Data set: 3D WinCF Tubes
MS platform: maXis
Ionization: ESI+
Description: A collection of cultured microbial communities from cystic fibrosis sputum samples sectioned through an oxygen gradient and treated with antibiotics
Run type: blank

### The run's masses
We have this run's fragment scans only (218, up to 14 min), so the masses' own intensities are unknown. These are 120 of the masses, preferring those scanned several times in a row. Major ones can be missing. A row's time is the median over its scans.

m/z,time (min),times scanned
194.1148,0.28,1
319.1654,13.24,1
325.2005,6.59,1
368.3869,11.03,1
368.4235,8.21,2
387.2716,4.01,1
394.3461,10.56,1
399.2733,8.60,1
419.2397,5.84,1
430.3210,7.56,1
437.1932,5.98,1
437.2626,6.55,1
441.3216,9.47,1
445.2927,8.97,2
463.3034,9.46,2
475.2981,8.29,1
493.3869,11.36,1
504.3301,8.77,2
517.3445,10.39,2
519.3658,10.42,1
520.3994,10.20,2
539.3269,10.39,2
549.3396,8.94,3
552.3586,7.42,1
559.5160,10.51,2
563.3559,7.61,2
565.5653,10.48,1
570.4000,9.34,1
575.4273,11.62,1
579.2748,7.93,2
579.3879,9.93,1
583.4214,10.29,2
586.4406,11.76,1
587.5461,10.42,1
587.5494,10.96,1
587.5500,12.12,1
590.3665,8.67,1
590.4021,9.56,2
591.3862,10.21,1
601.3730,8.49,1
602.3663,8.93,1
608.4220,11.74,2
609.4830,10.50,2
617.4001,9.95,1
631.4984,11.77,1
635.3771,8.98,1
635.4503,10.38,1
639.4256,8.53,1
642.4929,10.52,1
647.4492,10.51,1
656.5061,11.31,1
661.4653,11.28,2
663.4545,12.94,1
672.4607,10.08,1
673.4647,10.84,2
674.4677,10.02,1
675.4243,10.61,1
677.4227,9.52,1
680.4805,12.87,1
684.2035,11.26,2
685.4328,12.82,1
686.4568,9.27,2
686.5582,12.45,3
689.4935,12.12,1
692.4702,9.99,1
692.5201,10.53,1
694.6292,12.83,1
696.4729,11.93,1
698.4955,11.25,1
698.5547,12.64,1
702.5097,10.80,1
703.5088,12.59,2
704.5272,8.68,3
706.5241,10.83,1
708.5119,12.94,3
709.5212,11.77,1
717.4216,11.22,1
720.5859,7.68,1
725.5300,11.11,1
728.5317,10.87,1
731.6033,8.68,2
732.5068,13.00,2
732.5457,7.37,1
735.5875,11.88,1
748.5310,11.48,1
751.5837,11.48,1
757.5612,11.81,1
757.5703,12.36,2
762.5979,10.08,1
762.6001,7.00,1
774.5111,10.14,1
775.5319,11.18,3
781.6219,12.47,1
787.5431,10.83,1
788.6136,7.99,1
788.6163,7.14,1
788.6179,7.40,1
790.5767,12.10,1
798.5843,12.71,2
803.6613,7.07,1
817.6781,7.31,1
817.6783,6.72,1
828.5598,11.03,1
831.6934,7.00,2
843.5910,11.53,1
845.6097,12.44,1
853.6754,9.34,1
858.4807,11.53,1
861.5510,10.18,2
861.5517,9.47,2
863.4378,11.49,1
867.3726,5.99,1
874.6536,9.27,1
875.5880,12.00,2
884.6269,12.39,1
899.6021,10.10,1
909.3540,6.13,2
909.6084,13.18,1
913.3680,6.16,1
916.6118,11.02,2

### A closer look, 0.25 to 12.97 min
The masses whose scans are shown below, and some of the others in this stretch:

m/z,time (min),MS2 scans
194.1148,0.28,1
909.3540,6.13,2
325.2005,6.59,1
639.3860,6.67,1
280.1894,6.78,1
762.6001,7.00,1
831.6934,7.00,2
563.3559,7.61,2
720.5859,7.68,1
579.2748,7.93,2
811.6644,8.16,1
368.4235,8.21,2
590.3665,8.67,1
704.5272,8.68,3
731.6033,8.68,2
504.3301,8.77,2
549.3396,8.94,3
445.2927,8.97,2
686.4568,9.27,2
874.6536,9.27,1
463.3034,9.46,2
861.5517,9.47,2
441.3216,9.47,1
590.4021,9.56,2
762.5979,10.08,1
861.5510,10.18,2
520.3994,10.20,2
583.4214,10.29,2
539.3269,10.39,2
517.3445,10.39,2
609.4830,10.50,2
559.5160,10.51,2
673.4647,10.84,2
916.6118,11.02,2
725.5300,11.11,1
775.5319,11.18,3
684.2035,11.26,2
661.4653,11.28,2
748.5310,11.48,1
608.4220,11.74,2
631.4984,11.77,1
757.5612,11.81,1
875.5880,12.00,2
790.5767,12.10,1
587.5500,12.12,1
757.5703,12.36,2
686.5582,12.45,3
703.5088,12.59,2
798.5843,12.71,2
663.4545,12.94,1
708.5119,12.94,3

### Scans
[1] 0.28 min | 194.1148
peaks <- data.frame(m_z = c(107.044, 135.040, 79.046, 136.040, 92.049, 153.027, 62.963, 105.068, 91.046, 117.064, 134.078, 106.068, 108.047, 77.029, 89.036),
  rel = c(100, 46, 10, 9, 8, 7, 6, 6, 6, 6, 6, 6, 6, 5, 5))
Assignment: No formula scored well. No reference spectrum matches.

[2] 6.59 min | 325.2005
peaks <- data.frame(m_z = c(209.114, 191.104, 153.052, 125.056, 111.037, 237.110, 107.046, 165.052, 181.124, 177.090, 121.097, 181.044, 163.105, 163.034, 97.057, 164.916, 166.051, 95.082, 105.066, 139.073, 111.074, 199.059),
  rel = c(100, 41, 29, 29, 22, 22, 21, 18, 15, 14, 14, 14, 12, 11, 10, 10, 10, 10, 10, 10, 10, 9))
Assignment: Best ion formula, uncertain: C18H29O5+. This scan alone may not settle the call. Some main peaks are unassigned, so the spectrum may be mixed.

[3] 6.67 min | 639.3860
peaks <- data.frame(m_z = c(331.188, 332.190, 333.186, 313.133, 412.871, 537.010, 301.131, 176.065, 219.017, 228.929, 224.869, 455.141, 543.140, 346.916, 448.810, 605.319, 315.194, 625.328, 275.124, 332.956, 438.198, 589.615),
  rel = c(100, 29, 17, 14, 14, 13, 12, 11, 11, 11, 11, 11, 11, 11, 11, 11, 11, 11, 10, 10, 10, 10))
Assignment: Best ion formula, uncertain: C36H56NaO8+. Some main peaks are unassigned, so the spectrum may be mixed.

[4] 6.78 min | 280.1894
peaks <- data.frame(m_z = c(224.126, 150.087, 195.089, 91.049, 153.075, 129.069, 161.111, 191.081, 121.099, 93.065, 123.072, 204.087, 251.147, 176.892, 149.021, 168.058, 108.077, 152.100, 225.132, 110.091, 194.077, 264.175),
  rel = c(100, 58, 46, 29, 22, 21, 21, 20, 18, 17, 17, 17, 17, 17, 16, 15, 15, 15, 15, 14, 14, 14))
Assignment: Best ion formula, uncertain: C16H26NO3+. Some main peaks are unassigned, so the spectrum may be mixed.

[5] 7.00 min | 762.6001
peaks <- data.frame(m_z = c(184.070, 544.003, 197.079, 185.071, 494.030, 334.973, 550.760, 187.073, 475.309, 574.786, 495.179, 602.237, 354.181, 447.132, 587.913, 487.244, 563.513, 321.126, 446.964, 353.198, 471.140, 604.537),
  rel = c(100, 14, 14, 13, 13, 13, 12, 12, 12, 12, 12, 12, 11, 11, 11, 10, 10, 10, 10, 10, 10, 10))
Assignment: Best ion formula, uncertain: C42H85NO8P+.

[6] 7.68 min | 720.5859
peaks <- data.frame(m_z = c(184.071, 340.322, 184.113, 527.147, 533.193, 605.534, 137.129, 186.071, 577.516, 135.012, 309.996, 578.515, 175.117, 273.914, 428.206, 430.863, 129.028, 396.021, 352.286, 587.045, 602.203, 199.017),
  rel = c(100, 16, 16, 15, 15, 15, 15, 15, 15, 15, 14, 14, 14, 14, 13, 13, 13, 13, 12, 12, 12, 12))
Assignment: ether phosphatidylcholine; PC O-32:0; C40H82NO7P; [M+H]+. Sum composition; the individual chains are not resolved.
Peak assignments: m/z 577.516 C37H69O4+; m/z 340.322 C21H42NO2+; m/z 184.113 C13H14N+; m/z 184.071 C5H15NO4P+

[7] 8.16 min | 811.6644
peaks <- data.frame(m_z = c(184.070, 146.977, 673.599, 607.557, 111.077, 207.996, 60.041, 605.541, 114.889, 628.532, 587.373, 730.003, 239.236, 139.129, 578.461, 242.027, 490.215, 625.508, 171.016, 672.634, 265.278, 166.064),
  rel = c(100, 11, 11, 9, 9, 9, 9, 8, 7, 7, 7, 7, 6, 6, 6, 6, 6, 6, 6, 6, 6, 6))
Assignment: Best ion formula, uncertain: C47H92N2O6P+.

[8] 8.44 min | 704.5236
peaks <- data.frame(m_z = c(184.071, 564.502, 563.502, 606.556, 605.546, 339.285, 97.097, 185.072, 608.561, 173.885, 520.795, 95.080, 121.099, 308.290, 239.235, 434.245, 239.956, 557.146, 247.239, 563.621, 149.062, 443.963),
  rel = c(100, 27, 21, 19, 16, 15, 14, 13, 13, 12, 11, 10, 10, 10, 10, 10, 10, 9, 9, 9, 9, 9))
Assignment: Best ion formula, uncertain: C38H75NO8P+. Class: Glycerophospholipids.
Peak assignments: m/z 608.561 C38H74NO4+; m/z 563.502 C36H67O4+; m/z 247.239 C18H31+; m/z 239.235 C16H31O+

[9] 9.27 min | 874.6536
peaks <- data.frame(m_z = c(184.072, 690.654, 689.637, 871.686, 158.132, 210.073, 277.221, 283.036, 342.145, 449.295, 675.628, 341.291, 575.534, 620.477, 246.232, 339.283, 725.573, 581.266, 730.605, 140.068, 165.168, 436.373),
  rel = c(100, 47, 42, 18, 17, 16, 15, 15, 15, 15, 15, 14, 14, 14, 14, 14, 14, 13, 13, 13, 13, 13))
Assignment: Lipid: PS 42:1 (C48H92NO10P, [M+H]+). Sum composition; the individual chains are not resolved.
Peak assignments: m/z 730.605 C42H85NO6P+; m/z 725.573 C46H77O6+; m/z 690.654 C41H89NO4P+; m/z 675.628 C44H83O4+; m/z 436.373 C27H50NO3+

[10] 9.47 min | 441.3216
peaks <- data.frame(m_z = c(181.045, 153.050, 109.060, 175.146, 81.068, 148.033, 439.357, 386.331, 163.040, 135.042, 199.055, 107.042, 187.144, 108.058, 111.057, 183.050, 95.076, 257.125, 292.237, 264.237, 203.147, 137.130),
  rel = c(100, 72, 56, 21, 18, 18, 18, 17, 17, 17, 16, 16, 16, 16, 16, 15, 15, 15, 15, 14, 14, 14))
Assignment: Best ion formula, uncertain: C25H45O6+. Some main peaks are unassigned, so the spectrum may be mixed.

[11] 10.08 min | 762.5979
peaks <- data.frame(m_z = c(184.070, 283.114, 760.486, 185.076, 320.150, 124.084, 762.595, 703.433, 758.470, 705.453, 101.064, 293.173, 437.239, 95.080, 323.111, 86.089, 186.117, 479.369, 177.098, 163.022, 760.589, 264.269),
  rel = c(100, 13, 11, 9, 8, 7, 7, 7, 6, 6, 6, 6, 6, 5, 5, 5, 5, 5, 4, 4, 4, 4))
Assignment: Composition C42H85NO8P+; not identified further.

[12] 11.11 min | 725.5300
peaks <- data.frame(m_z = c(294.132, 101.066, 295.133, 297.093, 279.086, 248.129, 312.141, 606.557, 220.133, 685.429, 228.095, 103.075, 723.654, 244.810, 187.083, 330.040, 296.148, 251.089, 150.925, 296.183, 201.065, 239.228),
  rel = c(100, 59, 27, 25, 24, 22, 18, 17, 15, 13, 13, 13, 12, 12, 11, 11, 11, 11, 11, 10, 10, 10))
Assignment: Best ion formula, uncertain: C43H74NaO7+. Another ion of the same compound would help confirm this. Some main peaks are unassigned, so the spectrum may be mixed.

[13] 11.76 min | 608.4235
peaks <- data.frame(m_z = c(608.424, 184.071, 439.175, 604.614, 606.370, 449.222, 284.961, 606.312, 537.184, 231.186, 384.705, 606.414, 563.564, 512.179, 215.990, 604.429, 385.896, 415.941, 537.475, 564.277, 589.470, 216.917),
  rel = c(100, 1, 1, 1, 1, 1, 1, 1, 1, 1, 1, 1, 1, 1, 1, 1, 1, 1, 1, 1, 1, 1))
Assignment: Best ion formula, uncertain: C36H60NNaO3P+. Another ion of the same compound would help confirm this.

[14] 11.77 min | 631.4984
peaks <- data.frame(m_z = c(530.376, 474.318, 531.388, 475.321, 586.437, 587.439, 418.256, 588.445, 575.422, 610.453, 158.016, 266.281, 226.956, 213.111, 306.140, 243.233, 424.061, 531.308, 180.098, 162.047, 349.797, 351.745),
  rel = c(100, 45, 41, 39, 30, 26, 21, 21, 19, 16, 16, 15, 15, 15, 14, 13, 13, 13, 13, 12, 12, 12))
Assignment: Best ion formula, uncertain: C39H67O6+. This scan alone may not settle the call. Some main peaks are unassigned, so the spectrum may be mixed.

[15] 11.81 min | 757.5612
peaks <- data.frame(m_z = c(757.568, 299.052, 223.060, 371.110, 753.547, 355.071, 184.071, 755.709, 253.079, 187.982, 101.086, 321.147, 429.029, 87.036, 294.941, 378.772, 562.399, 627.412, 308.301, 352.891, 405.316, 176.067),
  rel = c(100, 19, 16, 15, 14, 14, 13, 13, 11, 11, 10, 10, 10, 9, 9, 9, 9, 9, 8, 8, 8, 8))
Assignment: Best ion formula, uncertain: C42H79NO8P+. What was isolated is the M+1 isotope of that ion.

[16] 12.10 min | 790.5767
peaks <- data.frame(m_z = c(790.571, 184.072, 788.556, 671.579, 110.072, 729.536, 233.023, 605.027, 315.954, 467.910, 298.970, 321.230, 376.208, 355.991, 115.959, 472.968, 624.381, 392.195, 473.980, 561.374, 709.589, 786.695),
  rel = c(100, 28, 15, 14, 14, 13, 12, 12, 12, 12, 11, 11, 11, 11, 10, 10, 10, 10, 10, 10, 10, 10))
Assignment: ether phosphatidylcholine; PC O-38:7; C46H80NO7P; [M+H]+. Sum composition; the individual chains are not resolved.
Peak assignments: m/z 790.571 precursor; m/z 184.072 C5H15NO4P+

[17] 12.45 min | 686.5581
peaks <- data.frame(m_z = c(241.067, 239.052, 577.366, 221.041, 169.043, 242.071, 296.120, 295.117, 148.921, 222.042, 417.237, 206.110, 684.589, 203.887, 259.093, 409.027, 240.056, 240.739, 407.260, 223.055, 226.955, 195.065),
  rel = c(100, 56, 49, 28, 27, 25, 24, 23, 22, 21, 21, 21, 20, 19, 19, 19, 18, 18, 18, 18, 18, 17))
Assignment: Best ion formula, uncertain: C39H76NO8+.

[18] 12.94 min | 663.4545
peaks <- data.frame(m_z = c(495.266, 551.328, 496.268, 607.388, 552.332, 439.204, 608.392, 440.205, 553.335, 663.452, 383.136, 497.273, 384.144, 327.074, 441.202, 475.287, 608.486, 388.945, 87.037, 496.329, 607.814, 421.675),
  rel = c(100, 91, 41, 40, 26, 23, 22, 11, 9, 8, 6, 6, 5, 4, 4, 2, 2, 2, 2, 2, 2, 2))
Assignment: [M+H]+, C42H63O4P, CC(C)(C)c1ccc(OP(=O)(Oc2ccc(C(C)(C)C)cc2C(C)(C)C)Oc2ccc(C(C)(C)C)cc2C(C)(C)C)c(C(C)(C)C)c1, Tris(2,4-di-tert-butylphenyl)phosphate [level 2]. Belongs to Organic phosphoric acids and derivatives.
Peak assignments: m/z 663.452 precursor; m/z 607.388 C38H56O4P+; m/z 551.328 C34H48O4P+; m/z 495.266 C30H40O4P+; m/z 439.204 C26H32O4P+; m/z 383.136 C22H24O4P+; m/z 327.074 C18H16O4P+

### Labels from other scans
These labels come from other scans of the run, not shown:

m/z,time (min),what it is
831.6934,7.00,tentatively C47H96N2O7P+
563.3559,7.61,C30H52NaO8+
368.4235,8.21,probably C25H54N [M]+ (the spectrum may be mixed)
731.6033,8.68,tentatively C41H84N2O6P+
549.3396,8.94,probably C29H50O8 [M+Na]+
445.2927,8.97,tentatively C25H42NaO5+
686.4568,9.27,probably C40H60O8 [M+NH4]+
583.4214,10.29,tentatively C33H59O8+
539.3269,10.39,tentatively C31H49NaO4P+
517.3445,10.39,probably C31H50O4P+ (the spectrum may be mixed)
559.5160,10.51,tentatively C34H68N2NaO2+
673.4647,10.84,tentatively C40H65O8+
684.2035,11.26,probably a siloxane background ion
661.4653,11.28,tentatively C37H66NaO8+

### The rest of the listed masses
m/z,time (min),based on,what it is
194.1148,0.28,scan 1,unassigned
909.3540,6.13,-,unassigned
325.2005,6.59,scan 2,tentatively C18H29O5+ (the spectrum may be mixed)
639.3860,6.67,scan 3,tentatively C36H56NaO8+ (the spectrum may be mixed)
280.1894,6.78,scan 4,tentatively C16H26NO3+ (the spectrum may be mixed)
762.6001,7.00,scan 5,tentatively C42H85NO8P+
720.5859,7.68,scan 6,"PC O-32:0, C40H82NO7P [M+H]+"
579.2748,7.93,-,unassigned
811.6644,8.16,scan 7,tentatively C47H92N2O6P+
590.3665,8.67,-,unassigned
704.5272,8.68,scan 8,tentatively C38H75NO8P+
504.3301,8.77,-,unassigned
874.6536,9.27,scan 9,"PS 42:1, C48H92NO10P [M+H]+"
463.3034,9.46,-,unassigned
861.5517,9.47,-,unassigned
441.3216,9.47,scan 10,tentatively C25H45O6+ (the spectrum may be mixed)
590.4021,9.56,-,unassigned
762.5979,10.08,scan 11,probably C42H85NO8P+
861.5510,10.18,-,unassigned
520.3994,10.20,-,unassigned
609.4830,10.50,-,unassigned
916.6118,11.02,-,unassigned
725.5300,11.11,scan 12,tentatively C43H74NaO7+ (the spectrum may be mixed)
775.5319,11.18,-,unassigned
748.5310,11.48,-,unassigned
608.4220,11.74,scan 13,tentatively C36H60NNaO3P+
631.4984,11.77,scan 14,tentatively C39H67O6+ (the spectrum may be mixed)
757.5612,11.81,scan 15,perhaps an isotope peak of C42H79NO8P+
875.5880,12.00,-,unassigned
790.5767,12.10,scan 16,"PC O-38:7, C46H80NO7P [M+H]+"
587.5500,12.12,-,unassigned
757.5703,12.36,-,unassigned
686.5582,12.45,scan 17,tentatively C39H76NO8+
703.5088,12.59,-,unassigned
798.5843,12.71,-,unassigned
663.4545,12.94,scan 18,"putatively Tris(2,4-di-tert-butylphenyl)phosphate, C42H63O4P [M+H]+, usually a lab contaminant"
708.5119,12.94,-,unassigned